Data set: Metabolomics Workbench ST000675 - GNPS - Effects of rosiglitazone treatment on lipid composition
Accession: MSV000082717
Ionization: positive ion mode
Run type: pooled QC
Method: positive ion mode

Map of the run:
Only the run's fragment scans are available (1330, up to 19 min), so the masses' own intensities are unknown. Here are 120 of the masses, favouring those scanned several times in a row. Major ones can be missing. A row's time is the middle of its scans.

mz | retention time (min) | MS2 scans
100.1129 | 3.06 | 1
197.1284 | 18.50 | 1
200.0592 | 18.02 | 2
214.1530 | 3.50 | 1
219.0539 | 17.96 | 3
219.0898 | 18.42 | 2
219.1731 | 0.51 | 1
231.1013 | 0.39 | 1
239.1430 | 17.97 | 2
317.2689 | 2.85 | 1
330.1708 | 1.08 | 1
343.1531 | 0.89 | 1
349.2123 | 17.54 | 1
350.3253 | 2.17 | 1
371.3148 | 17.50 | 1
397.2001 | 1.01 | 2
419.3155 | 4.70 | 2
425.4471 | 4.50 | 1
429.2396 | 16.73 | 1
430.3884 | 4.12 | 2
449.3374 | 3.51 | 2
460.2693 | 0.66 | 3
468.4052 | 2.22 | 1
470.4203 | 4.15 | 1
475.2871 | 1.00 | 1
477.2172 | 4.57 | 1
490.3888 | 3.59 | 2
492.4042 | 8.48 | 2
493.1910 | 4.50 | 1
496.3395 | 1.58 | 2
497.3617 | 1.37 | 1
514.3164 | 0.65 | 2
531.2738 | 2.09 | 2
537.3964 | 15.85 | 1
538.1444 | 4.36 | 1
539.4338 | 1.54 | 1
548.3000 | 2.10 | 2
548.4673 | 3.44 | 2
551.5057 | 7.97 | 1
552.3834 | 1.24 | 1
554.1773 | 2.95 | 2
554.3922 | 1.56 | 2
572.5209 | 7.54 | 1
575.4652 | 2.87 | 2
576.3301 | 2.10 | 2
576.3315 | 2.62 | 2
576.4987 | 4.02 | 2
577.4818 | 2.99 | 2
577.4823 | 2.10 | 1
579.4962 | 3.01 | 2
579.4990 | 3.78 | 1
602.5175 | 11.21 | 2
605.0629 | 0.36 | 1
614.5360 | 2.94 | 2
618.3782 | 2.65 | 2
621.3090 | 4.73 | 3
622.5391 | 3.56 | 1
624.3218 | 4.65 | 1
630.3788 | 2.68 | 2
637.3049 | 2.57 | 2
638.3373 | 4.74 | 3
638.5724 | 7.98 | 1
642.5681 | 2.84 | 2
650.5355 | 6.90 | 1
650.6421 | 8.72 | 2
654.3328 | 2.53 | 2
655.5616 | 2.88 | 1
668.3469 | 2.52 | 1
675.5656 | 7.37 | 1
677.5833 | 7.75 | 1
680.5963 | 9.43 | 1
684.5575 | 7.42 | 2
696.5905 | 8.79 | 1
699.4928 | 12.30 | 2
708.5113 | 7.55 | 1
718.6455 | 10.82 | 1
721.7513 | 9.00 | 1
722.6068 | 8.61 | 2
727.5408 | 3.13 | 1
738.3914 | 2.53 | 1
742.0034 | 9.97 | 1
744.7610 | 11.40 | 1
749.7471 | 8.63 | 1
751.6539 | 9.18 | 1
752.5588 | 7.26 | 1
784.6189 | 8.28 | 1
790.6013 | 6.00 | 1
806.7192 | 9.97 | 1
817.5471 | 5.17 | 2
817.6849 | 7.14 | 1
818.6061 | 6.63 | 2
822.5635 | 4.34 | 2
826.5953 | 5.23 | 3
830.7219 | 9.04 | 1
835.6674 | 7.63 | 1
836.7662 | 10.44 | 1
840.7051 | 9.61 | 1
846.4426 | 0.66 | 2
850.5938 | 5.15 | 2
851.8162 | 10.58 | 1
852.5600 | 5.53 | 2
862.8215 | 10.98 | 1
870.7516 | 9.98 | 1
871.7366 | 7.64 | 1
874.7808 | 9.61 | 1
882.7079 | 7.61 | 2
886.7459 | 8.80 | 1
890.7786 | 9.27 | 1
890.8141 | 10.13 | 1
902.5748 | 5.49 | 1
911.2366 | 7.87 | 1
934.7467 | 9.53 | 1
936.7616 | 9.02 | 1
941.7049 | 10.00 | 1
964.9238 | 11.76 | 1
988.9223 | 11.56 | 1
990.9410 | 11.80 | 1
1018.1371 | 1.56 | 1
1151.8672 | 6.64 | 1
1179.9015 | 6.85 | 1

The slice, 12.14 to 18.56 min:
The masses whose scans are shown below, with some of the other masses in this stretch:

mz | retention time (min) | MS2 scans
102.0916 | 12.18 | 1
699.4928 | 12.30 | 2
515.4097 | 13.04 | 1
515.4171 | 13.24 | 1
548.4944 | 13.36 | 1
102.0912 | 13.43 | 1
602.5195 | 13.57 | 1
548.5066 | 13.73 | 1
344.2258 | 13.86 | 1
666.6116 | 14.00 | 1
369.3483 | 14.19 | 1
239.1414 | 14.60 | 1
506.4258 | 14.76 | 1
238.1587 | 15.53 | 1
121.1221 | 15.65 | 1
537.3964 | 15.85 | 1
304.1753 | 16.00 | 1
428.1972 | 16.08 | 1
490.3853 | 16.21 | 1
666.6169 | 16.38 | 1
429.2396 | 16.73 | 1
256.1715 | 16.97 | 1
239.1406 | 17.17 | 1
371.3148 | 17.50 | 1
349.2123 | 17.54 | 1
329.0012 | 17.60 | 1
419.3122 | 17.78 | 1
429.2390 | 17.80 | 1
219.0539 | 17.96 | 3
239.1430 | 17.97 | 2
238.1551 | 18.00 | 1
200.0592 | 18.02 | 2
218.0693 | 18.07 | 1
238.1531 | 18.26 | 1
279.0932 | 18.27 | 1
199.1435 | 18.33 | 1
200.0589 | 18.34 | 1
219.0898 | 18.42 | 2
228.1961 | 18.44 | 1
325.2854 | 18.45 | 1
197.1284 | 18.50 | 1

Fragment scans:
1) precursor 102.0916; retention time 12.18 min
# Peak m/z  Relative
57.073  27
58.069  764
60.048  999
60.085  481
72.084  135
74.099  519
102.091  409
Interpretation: Ion formula probably C5H12NO+.

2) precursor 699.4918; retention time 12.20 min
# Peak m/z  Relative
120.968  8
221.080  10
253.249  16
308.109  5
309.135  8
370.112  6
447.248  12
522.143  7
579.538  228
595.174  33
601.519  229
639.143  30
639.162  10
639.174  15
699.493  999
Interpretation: Ion formula probably C37H73NaO8P+. This spectrum alone may not be enough to confirm it.

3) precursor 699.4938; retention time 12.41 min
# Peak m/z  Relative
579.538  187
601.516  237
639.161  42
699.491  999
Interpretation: Ion C37H73NaO8P+, likely [M+Na]+ of C37H73O8P; structure open. Likely class: Glycerophospholipids. A better scan would help confirm this.
Fragment ions:
m/z 601.516 C37H70NaO4+ (loss of H3PO4)
m/z 699.491 C37H73NaO8P+ (precursor)

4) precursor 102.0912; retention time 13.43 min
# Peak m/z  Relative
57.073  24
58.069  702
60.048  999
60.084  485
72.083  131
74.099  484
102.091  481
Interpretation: Ion formula probably C5H12NO+.

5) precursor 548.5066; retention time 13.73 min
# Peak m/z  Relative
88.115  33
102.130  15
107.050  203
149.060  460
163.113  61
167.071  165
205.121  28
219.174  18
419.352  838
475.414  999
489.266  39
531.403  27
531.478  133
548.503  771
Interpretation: Likely Irganox 1076, CCCCCCCCCCCCCCCCCCOC(=O)CCc1cc(C(C)(C)C)c(O)c(C(C)(C)C)c1 or a close isomer (C35H62O3, [M+NH4]+). Likely class: Fatty Acyls.
Structure candidates for C35H62O3 [M+NH4]+, most likely first:
0.41 Irganox 1076, CCCCCCCCCCCCCCCCCCOC(=O)CCc1cc(C(C)(C)C)c(O)c(C(C)(C)C)c1
0.59 not listed
Fragment ions:
m/z 107.050 C7H7O+
m/z 149.060 C9H9O2+
m/z 167.071 C9H11O3+
m/z 419.352 C27H47O3+
m/z 475.414 C31H55O3+ (loss of C4H11N)
m/z 531.478 C35H63O3+ (loss of NH3)
m/z 548.503 C35H66NO3+ (precursor)

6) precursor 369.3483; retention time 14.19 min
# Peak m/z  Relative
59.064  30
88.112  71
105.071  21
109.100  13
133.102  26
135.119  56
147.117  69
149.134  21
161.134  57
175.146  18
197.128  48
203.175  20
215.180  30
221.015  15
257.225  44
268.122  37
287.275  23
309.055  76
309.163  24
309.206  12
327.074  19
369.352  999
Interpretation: Small ions: 161.134 C12H17+, 149.134 C11H17+, 147.117 C11H15+, 133.102 C10H13+, 88.112 C5H14N+.

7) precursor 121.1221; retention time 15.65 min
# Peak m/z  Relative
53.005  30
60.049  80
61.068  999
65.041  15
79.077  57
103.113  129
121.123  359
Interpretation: Ion formula probably C6H17O2+. Some main peaks are unassigned, so the spectrum may be mixed.

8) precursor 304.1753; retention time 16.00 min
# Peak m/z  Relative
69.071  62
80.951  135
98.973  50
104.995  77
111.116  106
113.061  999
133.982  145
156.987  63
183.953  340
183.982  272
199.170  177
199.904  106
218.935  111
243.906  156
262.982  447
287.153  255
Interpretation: Small ions: 113.061 C6H9O2+, 111.116 C8H15+, 69.071 C5H9+.

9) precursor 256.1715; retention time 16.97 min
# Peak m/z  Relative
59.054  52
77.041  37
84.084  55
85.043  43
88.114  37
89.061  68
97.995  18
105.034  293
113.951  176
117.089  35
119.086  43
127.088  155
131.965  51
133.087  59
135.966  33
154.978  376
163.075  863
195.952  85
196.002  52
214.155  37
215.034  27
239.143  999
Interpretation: Unassigned.

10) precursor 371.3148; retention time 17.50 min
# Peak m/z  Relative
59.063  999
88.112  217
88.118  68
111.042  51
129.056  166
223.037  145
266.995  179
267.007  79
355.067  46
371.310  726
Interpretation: Small ions: 129.056 C6H9O3+, 88.112 C5H14N+.

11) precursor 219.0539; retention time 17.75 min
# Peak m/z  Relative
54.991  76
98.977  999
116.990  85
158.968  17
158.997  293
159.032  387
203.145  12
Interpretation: Likely metal adduct ion.

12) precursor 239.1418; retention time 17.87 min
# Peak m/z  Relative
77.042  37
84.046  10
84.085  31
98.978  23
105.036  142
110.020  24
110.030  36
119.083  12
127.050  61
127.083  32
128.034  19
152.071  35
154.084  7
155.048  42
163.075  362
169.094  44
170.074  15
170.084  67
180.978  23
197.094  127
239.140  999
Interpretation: Mass differences fit C3H6 to 197.094.

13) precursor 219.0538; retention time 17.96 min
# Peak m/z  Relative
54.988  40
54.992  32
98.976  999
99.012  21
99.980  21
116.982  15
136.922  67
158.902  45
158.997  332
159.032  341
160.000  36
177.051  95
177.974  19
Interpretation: Likely metal adduct ion.

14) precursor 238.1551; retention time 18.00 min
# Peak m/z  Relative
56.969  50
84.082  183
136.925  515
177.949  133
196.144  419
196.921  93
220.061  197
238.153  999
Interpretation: Mass differences fit C2H2O to 196.144. Small ions: 84.082 C5H10N+. Possible markers: 84.082 (lysine or pipecolate immonium).

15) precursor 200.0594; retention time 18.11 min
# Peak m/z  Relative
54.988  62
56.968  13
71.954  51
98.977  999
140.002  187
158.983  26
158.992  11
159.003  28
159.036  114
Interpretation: Probably not a sample metabolite as such: calcium adduct ion, CaC7H14NO3+.

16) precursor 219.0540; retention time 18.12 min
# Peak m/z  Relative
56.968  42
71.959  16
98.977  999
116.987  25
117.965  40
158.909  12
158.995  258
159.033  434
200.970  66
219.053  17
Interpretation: Likely metal adduct ion.

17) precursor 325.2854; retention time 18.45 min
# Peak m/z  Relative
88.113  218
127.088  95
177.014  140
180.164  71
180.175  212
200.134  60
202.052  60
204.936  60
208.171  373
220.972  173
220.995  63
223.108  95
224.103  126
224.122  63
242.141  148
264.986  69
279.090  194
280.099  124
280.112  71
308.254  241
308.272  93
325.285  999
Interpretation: Ion formula probably C19H37N2O2+. A better scan would help confirm this.

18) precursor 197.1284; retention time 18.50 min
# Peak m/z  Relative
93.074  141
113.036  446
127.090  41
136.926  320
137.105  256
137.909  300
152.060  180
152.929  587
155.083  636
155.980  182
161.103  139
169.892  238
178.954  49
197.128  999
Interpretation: Ion formula probably C10H17N2O2+.

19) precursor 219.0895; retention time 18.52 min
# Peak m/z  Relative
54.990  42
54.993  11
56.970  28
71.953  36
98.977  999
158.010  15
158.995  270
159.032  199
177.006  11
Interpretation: Likely metal adduct ion.

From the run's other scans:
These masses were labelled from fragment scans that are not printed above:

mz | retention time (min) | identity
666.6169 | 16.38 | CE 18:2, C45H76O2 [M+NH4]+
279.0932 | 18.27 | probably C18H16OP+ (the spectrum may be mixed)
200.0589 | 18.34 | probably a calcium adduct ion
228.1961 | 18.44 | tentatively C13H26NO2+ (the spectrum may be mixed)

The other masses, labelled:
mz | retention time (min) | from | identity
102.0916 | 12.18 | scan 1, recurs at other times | tentatively C5H12NO+ (perhaps background, or a peak's tail)
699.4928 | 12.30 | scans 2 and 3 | probably C37H73O8P [M+Na]+
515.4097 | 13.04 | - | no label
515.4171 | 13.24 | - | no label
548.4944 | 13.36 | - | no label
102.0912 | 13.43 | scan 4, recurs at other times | tentatively C5H12NO+ (perhaps background, or a peak's tail)
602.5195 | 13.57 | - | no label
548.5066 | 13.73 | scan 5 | likely Irganox 1076 or an isomer, C35H62O3 [M+NH4]+, usually a lab contaminant
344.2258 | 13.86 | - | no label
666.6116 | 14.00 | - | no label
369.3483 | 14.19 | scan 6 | no label
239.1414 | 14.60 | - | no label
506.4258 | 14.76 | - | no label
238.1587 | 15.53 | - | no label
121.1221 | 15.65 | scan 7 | tentatively C6H17O2+ (the spectrum may be mixed)
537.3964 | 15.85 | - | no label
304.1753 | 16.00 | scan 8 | no label
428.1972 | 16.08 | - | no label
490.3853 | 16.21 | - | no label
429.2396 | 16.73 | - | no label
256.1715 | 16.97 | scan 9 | no label
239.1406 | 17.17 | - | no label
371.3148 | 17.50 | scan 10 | no label
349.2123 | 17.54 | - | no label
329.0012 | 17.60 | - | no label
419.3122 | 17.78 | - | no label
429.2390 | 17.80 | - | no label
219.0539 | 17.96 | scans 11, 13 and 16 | probably a metal adduct ion
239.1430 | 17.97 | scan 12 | no label
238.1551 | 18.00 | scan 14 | no label
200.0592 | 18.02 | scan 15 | probably a calcium adduct ion
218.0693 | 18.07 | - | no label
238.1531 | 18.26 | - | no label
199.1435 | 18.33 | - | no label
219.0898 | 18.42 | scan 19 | probably a metal adduct ion
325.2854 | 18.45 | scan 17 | tentatively C19H37N2O2+
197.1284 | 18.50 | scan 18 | tentatively C10H17N2O2+